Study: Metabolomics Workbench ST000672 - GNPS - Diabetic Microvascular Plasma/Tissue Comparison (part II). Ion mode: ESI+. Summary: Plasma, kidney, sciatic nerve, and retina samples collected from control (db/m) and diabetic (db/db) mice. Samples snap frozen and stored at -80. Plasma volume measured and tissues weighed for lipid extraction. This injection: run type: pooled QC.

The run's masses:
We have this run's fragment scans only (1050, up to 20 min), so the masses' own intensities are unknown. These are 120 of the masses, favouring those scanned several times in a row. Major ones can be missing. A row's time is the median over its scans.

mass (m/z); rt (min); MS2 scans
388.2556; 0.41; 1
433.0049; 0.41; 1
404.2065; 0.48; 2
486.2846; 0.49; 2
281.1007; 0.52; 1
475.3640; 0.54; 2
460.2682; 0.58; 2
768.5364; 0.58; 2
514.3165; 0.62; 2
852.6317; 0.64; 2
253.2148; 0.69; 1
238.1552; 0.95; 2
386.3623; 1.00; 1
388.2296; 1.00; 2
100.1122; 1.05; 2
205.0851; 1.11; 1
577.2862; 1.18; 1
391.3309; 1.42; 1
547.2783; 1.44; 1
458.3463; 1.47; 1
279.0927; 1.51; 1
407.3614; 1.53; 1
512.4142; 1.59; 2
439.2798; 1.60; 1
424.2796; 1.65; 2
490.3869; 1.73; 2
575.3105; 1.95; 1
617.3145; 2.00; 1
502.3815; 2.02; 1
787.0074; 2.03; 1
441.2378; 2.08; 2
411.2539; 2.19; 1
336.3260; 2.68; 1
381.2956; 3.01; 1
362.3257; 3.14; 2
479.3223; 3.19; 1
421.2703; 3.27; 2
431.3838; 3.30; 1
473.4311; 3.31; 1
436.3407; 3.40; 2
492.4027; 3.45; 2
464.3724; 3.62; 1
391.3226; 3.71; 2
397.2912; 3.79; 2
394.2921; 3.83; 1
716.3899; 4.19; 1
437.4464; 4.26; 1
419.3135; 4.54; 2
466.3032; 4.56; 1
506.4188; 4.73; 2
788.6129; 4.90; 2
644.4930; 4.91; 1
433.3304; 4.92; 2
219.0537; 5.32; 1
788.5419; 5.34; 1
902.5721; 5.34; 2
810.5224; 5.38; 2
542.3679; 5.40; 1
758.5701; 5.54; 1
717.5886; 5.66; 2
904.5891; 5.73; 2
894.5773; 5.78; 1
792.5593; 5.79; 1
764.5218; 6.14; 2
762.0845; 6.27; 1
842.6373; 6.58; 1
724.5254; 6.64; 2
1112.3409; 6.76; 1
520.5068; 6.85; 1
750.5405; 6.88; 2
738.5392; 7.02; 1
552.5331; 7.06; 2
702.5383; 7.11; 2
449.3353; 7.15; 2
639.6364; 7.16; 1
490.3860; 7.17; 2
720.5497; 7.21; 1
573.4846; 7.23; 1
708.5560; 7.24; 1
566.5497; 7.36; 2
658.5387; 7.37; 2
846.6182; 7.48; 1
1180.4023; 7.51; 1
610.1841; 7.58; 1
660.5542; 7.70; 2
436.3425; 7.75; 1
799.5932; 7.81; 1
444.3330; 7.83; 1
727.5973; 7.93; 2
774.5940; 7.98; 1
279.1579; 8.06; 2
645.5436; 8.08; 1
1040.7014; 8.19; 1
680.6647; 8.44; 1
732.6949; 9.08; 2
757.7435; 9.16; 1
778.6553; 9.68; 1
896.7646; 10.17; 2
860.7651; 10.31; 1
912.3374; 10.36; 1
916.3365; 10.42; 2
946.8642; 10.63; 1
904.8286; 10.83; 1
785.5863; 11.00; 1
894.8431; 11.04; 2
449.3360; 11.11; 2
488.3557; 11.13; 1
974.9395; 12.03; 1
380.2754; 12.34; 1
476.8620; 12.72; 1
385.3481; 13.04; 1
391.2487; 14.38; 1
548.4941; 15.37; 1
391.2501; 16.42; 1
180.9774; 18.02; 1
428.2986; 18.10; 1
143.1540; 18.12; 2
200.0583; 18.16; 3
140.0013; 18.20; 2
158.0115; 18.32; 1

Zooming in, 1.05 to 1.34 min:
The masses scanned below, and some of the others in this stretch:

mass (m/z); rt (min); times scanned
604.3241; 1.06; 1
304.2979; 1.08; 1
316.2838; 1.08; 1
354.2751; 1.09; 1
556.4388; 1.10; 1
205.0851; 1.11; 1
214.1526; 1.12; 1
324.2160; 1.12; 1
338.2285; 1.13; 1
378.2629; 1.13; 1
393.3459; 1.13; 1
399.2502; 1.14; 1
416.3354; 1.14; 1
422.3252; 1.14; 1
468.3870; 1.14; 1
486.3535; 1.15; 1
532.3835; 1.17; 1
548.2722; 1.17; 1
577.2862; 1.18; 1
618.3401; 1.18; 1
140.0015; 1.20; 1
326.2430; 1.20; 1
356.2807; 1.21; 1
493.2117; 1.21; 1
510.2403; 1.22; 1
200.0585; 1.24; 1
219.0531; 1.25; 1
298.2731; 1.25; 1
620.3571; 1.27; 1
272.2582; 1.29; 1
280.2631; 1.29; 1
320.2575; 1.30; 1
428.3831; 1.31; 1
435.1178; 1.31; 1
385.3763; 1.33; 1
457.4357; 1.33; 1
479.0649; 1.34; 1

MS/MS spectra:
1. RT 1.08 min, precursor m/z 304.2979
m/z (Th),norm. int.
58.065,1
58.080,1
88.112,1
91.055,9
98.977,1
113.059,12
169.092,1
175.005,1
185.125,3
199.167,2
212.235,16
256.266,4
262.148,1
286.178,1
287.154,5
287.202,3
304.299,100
Ion formula C21H38N+; adduct and structure open. This scan alone may not settle the call.

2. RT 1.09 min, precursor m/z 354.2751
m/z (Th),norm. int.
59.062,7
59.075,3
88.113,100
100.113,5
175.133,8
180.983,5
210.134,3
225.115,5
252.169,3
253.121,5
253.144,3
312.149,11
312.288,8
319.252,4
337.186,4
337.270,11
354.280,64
Low-mass fragments fit 100.113 C6H14N+, 88.113 C5H14N+, 59.062 C2H7N2+. No confident formula. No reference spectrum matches.

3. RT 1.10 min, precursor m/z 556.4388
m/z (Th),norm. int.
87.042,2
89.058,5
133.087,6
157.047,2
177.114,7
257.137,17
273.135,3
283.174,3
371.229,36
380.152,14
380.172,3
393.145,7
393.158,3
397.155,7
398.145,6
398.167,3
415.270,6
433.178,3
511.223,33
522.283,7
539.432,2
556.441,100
Tentative composition C28H62NO9+. This scan alone may not settle the call.

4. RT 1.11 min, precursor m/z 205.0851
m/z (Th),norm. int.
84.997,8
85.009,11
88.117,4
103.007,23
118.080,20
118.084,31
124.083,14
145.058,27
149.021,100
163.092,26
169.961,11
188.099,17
Ion formula C12H13O3+; adduct and structure open. This scan alone may not settle the call. Some main peaks are unassigned, so the spectrum may be mixed.

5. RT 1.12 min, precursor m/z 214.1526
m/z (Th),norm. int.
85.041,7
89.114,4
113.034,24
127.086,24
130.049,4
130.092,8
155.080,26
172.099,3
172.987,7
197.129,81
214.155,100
Tentative composition C10H20N3O2+.
Peak assignments: 214.155 precursor | 197.129 C10H17N2O2+ (loss of NH3) | 127.086 C6H11N2O+ (loss of C4H9NO) | 113.034 C4H5N2O2+ | 85.041 C3H5N2O+

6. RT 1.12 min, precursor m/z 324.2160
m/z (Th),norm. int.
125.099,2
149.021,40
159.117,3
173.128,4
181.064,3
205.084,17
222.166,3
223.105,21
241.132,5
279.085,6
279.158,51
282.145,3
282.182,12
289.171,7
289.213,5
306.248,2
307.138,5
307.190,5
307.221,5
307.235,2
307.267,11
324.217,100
Tentative composition C18H30NO4+.

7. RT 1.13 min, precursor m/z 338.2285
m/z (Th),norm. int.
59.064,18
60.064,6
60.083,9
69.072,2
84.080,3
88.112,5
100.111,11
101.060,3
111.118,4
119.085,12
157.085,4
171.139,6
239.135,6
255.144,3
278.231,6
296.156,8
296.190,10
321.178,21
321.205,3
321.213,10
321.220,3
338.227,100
Mass differences fit NH3 to 321.205. Low-mass fragments fit 171.139 C10H19O2+, 111.118 C8H15+, 88.112 C5H14N+, 84.080 C5H10N+. No confident formula. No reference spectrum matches.

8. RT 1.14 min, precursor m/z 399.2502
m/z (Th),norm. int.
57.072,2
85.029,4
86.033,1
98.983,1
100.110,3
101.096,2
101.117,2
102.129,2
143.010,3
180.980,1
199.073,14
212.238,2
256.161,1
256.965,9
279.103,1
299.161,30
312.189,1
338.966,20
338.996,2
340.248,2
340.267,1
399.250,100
Likely Tri(butoxyethyl)phosphate, CCCCOCCOP(=O)(OCCOCCCC)OCCOCCCC or a close isomer (C18H39O7P, [M+H]+).
Possible structures for C18H39O7P [M+H]+ (probability): Tri(butoxyethyl)phosphate, CCCCOCCOP(=O)(OCCOCCCC)OCCOCCCC 0.44 | other 0.56
Peak assignments: 399.250 precursor | 299.161 C12H28O6P+ | 199.073 C6H16O5P+ | 143.010 C2H8O5P+ | 101.096 C6H13O+ | 85.029 C4H5O2+

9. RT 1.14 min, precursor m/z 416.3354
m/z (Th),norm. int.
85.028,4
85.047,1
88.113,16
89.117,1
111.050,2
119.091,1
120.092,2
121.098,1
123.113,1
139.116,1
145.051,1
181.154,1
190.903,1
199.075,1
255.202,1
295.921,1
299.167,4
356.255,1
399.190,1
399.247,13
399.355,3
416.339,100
Low-mass fragments fit 88.113 C5H14N+, 85.028 C4H5O2+. No confident formula. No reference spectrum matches.

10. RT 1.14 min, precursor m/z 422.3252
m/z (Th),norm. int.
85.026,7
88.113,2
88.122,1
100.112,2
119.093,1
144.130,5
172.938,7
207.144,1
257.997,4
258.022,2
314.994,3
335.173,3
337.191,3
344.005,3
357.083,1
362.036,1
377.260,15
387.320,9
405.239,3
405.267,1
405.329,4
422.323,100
Low-mass fragments fit 100.112 C6H14N+, 88.113 C5H14N+. No confident formula. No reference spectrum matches.

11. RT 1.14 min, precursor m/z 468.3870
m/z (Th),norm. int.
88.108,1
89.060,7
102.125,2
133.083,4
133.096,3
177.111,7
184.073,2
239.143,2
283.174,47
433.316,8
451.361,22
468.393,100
[M+NH4]+ of C24H50O7; a weak lead is Hexaethylene glycol monododecyl ether, CCCCCCCCCCCCOCCOCCOCCOCCOCCOCCO or something close to it. Class: Organooxygen compounds.
Possible structures for C24H50O7 [M+NH4]+ (probability): Hexaethylene glycol monododecyl ether, CCCCCCCCCCCCOCCOCCOCCOCCOCCOCCO 0.27 | CCCCCCCCCCC(C)OCCOCCOCCOCCOCCOCCO (in silico) 0.04 | CCCCCCCC(CCCC)OCCOCCOCCOCCOCCOCCO 0.03 | other 0.66
Peak assignments: 468.393 precursor | 451.361 C24H51O7+ (loss of NH3) | 283.174 C12H27O7+

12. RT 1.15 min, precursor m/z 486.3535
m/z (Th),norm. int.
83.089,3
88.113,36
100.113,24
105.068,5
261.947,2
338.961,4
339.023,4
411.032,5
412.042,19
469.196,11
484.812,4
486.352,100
Low-mass fragments fit 100.113 C6H14N+, 88.113 C5H14N+. No confident formula. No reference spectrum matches.

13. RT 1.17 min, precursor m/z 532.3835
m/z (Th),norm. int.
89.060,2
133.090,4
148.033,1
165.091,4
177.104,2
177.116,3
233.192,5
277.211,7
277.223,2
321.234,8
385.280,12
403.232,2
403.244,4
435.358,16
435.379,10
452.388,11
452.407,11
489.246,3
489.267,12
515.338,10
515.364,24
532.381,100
Ion formula C28H54NO8+; adduct and structure open. This scan alone may not settle the call.

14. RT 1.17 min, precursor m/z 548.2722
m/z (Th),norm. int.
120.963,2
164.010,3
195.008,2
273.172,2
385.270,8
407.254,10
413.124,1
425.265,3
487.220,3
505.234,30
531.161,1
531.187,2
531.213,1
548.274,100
A weak lead: LPE 22:6, C27H44NO7P, [M+Na]+.
Peak assignments: 548.274 precursor | 505.234 C25H39NaO7P+ (loss of C2H5N) | 487.220 C25H37NaO6P+ (loss of C2H7NO)

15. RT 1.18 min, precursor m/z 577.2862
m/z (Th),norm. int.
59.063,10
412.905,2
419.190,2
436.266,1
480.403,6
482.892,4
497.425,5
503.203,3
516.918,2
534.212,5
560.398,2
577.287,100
Tentative composition C29H47NaO8P+. Another ion of the same compound would help confirm this.

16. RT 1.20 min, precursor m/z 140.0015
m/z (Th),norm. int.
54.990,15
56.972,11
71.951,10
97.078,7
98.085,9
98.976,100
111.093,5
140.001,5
Likely inorganic or metal-containing ion.

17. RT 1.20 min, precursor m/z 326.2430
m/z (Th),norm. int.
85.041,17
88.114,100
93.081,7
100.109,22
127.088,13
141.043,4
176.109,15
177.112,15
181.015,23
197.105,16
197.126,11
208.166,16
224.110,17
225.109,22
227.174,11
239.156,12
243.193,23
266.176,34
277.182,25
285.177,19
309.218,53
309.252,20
Mass differences fit NH3 to 309.218. Low-mass fragments fit 127.088 C6H11N2O+, 85.041 C3H5N2O+. No confident formula. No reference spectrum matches.

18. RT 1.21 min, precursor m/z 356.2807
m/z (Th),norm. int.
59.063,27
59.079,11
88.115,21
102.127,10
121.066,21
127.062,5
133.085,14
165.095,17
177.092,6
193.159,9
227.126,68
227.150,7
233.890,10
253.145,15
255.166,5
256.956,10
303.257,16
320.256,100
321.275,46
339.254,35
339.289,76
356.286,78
Mass differences fit NH3 to 339.254. Low-mass fragments fit 121.066 C8H9O+, 102.127 C6H16N+. No confident formula. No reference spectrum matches.

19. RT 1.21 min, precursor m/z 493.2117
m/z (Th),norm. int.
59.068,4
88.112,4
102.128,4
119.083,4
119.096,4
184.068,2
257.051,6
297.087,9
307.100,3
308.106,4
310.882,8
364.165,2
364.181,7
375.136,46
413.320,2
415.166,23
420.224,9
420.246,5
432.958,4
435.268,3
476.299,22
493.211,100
Mass differences fit C6H6 to 415.166. Low-mass fragments fit 102.128 C6H16N+, 88.112 C5H14N+. No confident formula. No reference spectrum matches.

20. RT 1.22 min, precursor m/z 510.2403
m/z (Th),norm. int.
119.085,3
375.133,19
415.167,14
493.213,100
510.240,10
Mass differences fit NH3 to 493.213. Candidate ion formulas, none certain: C28H36N3O4S+, score 0.36; C31H32N3O4+, score 0.09. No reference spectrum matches.

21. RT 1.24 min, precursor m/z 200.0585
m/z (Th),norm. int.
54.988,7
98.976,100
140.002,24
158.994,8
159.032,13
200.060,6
Likely calcium adduct ion: CaC7H14NO3+.

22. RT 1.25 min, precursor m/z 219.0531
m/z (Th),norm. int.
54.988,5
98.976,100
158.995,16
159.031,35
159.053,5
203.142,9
Likely metal adduct ion.

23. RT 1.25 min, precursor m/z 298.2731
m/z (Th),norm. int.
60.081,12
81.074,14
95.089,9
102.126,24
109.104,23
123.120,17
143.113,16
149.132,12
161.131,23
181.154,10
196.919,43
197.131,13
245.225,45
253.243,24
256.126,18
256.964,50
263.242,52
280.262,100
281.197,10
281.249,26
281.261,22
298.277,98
Ion formula C18H36NO2+; adduct and structure open.

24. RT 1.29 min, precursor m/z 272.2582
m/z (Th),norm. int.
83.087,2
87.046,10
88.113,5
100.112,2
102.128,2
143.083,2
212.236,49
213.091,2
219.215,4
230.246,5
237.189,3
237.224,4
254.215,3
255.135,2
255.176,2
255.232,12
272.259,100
Tentative composition C16H34NO2+. This scan alone may not settle the call.
Possible structures for C16H30O2 [M+NH4]+ (probability): 5-hexadecanolide, CCCCCCCCCCCC1CCCC(=O)O1 0.06 | 5-Dodecyldihydro-2(3H)-furanone, CCCCCCCCCCCCC1CCC(=O)O1 0.04 | other 0.90
Peak assignments: 272.259 precursor | 255.232 C16H31O2+ (loss of NH3) | 230.246 C14H32NO+ (loss of C2H2O) | 212.236 C14H30N+ (loss of C2H4O2) | 88.113 C5H14N+

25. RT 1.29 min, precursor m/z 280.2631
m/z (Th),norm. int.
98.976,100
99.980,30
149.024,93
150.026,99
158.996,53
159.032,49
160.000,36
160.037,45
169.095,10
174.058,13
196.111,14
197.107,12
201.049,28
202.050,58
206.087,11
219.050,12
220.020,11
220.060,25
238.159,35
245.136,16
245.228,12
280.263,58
Tentative composition C18H34NO+. This scan alone may not settle the call. Some main peaks are unassigned, so the spectrum may be mixed.

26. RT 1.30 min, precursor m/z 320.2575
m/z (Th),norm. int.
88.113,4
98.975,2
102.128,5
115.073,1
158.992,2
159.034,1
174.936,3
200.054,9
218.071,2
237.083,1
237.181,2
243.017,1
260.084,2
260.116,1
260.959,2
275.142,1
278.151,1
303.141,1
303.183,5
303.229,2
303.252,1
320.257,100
Tentative composition C20H34NO2+.

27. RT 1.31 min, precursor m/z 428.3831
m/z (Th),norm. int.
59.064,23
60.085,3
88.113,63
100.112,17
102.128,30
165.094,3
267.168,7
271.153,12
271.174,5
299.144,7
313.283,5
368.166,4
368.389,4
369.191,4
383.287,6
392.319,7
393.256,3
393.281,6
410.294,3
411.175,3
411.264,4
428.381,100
Low-mass fragments fit 102.128 C6H16N+, 100.112 C6H14N+, 88.113 C5H14N+. No confident formula. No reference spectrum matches.

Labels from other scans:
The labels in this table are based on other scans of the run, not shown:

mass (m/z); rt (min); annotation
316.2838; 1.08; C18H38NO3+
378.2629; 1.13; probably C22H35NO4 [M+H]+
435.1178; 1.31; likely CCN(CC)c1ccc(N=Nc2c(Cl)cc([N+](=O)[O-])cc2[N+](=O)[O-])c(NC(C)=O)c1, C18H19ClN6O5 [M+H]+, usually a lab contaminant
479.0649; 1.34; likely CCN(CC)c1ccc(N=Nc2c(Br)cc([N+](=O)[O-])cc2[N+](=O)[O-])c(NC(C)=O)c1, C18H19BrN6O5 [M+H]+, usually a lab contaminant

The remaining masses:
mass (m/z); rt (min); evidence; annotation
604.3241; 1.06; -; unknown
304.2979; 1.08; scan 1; probably C21H38N+
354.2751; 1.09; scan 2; unknown
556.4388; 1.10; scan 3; tentatively C28H62NO9+
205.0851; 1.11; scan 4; probably C12H13O3+ (the spectrum may be mixed)
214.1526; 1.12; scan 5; tentatively C10H20N3O2+
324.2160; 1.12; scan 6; tentatively C18H30NO4+
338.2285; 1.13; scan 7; unknown
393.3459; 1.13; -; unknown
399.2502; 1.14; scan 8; likely Tri(butoxyethyl)phosphate or an isomer, C18H39O7P [M+H]+, usually a lab contaminant
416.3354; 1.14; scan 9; unknown
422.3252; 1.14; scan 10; unknown
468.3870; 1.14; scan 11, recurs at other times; tentatively Hexaethylene glycol monododecyl ether or an isomer, C24H50O7 [M+NH4]+, usually a lab contaminant (perhaps background, or a peak's tail)
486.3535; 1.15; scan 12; unknown
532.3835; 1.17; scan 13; probably C28H54NO8+
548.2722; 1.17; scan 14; tentatively LPE 22:6, C27H44NO7P [M+Na]+
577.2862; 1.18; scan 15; tentatively C29H47NaO8P+
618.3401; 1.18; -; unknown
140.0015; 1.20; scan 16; probably an inorganic or metal-containing ion
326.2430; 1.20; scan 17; unknown
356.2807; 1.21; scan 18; unknown
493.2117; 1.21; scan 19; unknown
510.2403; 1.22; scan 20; unknown
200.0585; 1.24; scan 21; probably a calcium adduct ion
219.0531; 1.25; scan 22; probably a metal adduct ion
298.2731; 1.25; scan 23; probably C18H36NO2+
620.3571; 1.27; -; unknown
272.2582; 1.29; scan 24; tentatively C16H34NO2+
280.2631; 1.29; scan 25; tentatively C18H34NO+ (the spectrum may be mixed)
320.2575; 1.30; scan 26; tentatively C20H34NO2+
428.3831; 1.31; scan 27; unknown
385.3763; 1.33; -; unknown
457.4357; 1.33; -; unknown